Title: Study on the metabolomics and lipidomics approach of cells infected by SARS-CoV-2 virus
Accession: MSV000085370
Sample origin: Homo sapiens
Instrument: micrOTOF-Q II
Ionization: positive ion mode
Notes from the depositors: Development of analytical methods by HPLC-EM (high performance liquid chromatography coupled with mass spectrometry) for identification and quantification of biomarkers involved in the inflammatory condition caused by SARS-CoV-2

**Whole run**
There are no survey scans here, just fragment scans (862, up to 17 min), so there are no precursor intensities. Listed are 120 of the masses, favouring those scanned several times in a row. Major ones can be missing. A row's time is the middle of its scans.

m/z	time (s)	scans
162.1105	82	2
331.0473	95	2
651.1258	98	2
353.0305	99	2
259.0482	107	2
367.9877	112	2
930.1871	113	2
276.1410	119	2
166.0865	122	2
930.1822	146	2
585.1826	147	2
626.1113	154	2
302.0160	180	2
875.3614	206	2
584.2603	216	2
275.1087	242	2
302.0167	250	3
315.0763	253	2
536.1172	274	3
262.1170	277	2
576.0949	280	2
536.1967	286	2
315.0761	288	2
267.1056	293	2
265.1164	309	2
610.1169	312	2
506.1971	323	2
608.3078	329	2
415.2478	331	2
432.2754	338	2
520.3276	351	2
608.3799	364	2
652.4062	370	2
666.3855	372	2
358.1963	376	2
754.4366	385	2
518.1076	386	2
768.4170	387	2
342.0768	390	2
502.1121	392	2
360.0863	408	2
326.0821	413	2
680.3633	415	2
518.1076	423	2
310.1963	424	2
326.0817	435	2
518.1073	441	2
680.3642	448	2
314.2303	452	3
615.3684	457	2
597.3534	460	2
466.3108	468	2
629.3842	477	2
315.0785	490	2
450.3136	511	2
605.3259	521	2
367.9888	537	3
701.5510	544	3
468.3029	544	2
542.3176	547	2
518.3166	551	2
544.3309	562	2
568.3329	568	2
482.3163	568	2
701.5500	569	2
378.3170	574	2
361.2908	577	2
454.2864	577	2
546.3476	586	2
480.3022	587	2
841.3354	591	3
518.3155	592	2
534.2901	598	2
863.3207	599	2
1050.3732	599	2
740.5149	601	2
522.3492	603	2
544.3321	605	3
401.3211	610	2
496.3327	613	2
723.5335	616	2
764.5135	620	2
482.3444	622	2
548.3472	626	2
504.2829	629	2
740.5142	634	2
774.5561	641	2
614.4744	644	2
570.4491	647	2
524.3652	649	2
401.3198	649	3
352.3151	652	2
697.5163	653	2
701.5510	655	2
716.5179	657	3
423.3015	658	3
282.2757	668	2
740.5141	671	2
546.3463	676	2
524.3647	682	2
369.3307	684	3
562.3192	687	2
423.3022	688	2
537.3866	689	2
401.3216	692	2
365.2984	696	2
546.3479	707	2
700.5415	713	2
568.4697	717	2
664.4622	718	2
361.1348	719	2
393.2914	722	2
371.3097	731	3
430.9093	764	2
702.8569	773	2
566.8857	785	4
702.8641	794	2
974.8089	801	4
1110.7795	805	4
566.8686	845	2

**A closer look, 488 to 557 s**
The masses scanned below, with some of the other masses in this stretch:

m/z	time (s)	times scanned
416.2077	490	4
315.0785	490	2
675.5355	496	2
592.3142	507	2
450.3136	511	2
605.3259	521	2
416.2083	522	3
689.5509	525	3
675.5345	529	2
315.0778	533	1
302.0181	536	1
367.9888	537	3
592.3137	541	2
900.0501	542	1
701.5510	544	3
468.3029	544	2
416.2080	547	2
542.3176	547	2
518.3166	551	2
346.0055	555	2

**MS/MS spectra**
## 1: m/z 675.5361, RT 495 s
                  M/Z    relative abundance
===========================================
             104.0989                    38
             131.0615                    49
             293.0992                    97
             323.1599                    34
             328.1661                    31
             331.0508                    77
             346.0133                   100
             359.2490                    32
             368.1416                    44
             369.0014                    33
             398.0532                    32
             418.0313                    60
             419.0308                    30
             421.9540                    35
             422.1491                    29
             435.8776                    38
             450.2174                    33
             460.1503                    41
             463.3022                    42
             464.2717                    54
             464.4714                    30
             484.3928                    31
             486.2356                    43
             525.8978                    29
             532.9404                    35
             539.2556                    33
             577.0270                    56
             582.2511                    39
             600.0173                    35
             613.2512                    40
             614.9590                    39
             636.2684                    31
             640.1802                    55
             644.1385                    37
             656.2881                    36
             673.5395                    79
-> Best ion formula, uncertain: C37H76N2O6P+. This scan alone may not settle the call. Some main peaks are unassigned, so the spectrum may be mixed.

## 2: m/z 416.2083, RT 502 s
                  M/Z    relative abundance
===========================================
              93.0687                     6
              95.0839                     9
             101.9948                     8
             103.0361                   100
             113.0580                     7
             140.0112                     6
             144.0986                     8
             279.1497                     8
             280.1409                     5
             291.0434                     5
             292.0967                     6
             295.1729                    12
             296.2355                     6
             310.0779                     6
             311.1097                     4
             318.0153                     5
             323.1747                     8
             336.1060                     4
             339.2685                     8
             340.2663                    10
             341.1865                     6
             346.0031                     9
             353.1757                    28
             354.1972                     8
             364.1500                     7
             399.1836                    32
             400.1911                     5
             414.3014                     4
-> Precursor loses NH3 to 399.1836. Small ions: 93.0687 C7H9+.

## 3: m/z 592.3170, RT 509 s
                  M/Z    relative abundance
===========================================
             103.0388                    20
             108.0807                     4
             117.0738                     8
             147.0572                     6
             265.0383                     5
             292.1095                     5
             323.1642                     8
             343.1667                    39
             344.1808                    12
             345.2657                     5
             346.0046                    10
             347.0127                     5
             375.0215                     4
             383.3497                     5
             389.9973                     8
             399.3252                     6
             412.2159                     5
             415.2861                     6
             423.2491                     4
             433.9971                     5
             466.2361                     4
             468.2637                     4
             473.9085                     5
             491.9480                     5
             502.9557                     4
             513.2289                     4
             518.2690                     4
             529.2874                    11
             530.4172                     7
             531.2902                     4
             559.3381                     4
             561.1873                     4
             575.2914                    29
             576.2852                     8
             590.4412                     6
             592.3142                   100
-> Precursor loses NH3 to 575.2914. Small ions: 108.0807 C7H10N+, 103.0388 C4H7O3+. Candidate ion formulas, none certain: C31H50N3O4S2+ 0.08.

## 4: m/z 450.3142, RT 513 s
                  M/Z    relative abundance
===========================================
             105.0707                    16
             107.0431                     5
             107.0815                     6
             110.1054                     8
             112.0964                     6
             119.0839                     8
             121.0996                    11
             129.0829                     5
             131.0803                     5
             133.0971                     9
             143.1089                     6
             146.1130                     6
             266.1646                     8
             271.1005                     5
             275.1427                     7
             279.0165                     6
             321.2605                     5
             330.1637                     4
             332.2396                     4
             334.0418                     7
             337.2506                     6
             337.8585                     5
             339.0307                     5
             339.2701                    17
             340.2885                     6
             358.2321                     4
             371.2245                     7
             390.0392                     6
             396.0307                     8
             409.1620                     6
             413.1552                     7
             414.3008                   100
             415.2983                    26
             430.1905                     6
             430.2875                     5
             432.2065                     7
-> Small ions: 131.0803 C5H11N2O2+, 121.0996 C9H13+.

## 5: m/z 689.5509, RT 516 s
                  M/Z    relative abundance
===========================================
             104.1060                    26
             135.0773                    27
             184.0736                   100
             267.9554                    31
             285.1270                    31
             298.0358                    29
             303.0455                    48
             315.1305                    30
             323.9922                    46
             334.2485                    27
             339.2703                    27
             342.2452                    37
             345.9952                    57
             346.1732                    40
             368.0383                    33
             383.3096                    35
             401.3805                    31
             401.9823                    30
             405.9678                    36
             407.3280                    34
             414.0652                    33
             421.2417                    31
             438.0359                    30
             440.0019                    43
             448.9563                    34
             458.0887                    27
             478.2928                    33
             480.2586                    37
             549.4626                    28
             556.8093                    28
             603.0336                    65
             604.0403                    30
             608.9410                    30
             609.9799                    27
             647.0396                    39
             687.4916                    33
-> Level 3: SM 33:1;O2 | C38H77N2O6P | [M+H]+.
Peaks:
  m/z 549.4626 C31H66O5P+ (loss of C7H12N2O)
  m/z 421.2417 C19H38N2O6P+
  m/z 407.3280 C22H48O4P+
  m/z 334.2485 C17H37NO3P+
  m/z 104.1060 C5H14NO+

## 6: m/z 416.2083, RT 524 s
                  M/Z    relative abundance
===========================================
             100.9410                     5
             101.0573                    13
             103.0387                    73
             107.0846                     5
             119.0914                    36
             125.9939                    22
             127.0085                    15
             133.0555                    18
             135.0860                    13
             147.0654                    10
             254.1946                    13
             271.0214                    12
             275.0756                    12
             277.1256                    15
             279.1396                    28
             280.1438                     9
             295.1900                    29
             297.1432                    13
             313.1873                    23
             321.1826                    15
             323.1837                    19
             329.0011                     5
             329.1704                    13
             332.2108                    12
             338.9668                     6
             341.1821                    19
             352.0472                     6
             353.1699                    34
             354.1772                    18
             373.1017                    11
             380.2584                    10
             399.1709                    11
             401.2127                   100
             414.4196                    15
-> Small ions: 107.0846 C8H11+, 103.0387 C4H7O3+.

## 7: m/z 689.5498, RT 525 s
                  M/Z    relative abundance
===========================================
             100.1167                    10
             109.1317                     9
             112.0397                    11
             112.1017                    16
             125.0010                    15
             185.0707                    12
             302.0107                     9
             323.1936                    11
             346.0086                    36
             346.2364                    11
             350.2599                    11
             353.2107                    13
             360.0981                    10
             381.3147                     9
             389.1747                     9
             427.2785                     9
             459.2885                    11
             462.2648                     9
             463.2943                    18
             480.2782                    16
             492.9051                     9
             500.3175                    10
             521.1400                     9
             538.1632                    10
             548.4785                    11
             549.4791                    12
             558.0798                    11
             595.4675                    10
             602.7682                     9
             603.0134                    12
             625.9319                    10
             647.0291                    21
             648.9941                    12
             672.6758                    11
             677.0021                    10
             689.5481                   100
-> Small ions: 112.0397 C5H6NO2+.

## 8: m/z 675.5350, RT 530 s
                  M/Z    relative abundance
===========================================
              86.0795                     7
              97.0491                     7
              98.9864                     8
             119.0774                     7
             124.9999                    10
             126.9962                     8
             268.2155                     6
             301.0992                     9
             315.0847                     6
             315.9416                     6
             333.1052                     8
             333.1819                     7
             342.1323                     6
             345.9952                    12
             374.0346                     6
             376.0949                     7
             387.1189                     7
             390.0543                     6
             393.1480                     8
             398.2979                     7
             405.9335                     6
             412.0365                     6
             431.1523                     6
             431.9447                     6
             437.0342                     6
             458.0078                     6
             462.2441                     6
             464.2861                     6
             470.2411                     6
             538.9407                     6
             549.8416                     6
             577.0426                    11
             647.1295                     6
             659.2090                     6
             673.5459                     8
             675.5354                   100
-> Ion formula C37H76N2O6P+; adduct and structure open. This scan alone may not settle the call.

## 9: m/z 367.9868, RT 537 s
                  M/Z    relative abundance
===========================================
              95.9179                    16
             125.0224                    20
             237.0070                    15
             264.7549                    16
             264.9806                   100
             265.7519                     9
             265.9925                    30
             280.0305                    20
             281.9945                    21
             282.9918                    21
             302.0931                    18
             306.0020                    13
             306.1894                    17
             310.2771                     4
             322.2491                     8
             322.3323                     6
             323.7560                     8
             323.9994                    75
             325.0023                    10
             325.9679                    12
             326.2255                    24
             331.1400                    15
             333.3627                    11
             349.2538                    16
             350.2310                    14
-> Precursor loses CO2 to 323.9994. Candidate ion formulas, none certain: C15H8FKN3O3S+ 0.71. Top candidate: [M+K]+ of C15H8FN3O3S. Under C15H8FKN3O3S+: fragment formulas: 323.9994 C14H8FKN3OS+, 282.9918 C12H8KN2O2S+, 125.0224 C6H5O3+.

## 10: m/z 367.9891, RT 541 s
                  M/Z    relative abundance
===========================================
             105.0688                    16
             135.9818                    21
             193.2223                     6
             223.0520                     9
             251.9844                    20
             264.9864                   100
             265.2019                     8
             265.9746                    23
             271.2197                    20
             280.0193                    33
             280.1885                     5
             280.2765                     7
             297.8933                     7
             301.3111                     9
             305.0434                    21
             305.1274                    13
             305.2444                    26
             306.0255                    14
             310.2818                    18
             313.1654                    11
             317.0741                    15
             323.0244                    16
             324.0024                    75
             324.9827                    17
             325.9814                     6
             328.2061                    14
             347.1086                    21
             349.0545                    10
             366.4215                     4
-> Precursor loses HNCO to 324.9827. Small ions: 105.0688 C8H9+.

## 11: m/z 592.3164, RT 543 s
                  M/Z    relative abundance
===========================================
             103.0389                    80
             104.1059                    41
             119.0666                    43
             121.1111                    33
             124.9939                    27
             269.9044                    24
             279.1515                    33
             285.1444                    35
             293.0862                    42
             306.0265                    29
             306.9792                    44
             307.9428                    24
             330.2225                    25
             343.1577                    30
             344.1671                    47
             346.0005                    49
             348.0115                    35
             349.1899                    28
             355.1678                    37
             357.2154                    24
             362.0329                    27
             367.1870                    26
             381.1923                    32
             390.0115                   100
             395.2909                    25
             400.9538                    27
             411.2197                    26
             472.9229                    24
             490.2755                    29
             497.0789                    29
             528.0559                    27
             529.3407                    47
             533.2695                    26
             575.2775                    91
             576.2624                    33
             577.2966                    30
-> Small ions: 104.1059 C5H14NO+, 103.0389 C4H7O3+. Commonly read as 104.1059 (choline), though other structures fit.

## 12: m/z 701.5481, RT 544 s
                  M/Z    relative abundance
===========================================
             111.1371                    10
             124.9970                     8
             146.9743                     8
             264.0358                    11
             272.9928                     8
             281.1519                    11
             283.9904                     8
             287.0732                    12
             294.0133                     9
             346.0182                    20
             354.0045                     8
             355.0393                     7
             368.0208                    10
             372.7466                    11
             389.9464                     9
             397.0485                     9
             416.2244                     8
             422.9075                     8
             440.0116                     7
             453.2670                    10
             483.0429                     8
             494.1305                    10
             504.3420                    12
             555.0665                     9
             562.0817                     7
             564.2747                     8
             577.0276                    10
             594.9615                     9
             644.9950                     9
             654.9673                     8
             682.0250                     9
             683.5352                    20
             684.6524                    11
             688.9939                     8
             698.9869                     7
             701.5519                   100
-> Best ion formula, uncertain: C39H78N2O6P+. This scan alone may not settle the call.

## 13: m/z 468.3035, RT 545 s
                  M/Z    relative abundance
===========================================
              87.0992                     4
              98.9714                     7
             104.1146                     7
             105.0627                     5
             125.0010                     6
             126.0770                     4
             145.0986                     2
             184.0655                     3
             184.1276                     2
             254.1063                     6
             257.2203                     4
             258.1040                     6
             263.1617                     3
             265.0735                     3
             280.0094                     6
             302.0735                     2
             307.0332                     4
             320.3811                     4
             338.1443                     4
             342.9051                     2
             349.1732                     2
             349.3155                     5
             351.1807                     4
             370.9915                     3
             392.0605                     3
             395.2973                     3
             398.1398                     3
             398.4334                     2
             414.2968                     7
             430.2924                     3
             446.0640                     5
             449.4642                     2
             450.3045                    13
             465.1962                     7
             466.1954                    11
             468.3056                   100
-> Best ion formula, uncertain: C22H47NO7P+. This scan alone may not settle the call.

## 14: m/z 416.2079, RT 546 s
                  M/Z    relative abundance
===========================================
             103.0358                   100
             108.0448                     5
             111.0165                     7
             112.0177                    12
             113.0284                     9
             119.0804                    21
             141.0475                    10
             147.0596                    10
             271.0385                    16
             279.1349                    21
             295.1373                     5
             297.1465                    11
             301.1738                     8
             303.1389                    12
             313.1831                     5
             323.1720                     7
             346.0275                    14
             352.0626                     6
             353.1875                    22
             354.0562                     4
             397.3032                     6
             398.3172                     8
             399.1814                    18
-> Precursor loses NH3 to 399.1814. Small ions: 119.0804 C4H11N2O2+, 108.0448 C6H6NO+.

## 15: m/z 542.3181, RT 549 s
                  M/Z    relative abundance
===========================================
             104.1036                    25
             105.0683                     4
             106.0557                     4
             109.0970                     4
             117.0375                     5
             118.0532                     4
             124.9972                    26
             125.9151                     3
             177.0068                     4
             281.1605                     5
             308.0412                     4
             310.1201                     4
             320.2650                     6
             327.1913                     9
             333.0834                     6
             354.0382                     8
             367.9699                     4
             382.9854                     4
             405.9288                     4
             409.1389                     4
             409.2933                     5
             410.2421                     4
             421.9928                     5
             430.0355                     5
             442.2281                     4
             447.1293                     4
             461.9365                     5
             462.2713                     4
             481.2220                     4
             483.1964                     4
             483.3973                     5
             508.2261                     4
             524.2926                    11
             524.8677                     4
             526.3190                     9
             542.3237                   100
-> Ion formula C28H49NO7P+; adduct and structure open. This scan alone may not settle the call.

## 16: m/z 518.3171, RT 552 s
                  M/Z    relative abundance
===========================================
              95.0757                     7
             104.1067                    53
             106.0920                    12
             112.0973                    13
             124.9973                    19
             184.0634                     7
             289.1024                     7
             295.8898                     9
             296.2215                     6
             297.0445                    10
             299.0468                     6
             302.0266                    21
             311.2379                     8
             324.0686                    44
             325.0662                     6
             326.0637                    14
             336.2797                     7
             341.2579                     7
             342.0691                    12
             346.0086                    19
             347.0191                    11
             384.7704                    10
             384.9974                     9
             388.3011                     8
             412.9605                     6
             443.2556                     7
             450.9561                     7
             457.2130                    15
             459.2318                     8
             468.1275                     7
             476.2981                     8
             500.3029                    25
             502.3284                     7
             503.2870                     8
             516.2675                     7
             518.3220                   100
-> Tentatively the lipid LPC 16:0 (C24H50NO7P, [M+Na]+).

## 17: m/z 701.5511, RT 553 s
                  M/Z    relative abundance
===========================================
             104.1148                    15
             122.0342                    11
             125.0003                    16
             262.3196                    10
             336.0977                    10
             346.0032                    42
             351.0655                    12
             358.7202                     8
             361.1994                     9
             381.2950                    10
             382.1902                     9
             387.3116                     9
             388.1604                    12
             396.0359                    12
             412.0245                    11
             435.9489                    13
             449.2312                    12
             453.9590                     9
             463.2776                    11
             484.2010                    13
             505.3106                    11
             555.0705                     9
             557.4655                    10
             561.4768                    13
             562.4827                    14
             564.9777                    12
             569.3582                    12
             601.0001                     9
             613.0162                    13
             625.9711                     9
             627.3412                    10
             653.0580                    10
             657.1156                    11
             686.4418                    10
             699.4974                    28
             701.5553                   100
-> Best ion formula, uncertain: C39H78N2O6P+. This scan alone may not settle the call.

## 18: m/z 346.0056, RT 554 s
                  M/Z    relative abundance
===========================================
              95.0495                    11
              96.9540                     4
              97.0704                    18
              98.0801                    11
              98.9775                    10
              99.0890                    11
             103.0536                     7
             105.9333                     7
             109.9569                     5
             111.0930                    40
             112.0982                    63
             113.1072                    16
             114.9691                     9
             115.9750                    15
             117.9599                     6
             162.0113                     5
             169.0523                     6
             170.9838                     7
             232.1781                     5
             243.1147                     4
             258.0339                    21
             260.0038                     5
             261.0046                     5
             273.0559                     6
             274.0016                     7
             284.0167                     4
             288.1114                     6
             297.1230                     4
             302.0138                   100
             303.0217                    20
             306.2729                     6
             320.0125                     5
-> Small ions: 113.1072 C6H13N2+, 103.0536 C8H7+, 95.0495 C6H7O+.

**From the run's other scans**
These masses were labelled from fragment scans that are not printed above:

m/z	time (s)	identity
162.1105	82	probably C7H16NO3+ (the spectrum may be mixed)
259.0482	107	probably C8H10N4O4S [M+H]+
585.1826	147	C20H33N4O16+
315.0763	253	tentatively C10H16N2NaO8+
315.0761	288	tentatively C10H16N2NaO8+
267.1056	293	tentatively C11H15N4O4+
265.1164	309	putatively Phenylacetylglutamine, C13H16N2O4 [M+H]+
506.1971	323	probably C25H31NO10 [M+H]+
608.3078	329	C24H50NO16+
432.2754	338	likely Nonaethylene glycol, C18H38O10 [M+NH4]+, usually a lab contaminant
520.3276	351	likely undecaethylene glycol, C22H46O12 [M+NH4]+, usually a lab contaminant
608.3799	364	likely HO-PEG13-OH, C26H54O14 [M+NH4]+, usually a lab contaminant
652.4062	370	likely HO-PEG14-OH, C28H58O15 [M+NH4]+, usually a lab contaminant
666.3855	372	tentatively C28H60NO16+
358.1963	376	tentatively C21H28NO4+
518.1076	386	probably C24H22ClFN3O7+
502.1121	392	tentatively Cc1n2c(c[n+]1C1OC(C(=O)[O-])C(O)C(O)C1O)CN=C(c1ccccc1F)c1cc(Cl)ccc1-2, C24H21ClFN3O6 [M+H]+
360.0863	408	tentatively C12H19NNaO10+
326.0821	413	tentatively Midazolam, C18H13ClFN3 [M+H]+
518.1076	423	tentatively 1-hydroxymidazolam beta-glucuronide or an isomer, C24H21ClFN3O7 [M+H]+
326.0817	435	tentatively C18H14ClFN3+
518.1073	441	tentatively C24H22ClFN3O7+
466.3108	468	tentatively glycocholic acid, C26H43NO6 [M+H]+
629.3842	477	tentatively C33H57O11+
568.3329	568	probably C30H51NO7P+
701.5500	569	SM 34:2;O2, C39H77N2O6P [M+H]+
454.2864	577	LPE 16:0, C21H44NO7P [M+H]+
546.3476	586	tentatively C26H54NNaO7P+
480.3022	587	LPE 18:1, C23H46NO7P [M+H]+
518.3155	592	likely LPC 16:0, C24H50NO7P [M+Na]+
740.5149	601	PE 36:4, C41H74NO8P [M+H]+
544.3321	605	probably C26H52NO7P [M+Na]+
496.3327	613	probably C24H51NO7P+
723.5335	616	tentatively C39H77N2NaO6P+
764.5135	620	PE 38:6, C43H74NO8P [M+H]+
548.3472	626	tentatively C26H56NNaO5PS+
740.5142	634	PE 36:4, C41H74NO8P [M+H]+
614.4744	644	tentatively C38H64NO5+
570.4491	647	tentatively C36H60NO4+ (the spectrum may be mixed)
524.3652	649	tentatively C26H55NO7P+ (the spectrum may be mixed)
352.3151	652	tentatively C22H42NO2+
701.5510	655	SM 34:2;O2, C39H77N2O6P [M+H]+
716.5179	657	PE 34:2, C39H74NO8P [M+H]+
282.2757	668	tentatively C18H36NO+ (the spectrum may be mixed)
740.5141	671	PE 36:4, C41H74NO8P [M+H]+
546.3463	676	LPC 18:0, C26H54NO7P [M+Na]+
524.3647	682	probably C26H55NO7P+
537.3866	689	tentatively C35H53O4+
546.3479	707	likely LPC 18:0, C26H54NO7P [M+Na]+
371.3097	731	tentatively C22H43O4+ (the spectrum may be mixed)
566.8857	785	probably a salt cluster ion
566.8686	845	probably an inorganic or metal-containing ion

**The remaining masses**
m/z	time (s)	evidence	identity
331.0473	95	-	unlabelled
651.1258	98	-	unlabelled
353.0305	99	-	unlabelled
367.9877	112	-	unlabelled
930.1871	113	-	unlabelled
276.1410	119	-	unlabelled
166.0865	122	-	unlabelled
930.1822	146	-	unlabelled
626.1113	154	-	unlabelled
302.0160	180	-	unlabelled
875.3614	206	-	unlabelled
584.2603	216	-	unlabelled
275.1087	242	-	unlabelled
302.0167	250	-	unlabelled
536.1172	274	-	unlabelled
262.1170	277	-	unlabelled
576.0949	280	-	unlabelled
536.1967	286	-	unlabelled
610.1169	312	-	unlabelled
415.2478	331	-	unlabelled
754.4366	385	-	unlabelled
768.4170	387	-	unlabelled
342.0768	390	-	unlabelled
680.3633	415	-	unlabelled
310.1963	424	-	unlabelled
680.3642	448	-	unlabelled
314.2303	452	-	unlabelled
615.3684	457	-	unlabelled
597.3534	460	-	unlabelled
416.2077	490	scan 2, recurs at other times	unlabelled (perhaps background, or a peak's tail)
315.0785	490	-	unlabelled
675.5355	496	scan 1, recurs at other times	tentatively C37H76N2O6P+ (the spectrum may be mixed) (perhaps background, or a peak's tail)
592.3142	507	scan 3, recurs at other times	unlabelled (perhaps background, or a peak's tail)
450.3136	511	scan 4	unlabelled
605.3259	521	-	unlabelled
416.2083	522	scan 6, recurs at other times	unlabelled (perhaps background, or a peak's tail)
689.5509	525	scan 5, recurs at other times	SM 33:1;O2, C38H77N2O6P [M+H]+ (perhaps background, or a peak's tail)
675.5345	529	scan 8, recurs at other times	probably C37H76N2O6P+ (perhaps background, or a peak's tail)
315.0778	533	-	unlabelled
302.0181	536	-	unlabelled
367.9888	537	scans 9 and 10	unlabelled
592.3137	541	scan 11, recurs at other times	unlabelled (perhaps background, or a peak's tail)
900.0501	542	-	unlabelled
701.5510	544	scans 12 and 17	tentatively C39H78N2O6P+
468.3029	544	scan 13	tentatively C22H47NO7P+
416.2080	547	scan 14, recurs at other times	unlabelled (perhaps background, or a peak's tail)
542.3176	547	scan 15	probably C28H49NO7P+
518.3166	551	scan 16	tentatively LPC 16:0, C24H50NO7P [M+Na]+
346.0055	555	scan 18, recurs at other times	unlabelled (perhaps background, or a peak's tail)
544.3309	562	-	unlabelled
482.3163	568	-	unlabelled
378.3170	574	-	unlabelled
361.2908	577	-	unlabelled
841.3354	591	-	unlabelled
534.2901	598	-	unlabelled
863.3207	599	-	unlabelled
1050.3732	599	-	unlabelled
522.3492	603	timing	probably [M+H]+ of the molecule that gives 544.3321 (C26H52NO7P)
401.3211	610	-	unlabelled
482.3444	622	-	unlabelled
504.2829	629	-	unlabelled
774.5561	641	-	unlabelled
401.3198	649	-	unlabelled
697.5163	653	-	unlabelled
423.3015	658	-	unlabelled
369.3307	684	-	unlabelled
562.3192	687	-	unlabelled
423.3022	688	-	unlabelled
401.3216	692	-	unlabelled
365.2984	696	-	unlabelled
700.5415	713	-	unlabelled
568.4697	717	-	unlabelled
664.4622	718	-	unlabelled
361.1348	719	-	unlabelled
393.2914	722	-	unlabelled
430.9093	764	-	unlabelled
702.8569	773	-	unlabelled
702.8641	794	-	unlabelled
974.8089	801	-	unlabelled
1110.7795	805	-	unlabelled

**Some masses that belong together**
- At 605 s, 2 masses probably come from one molecule, C26H52NO7P: 544.3321 [M+Na]+ and 522.3492 [M+H]+.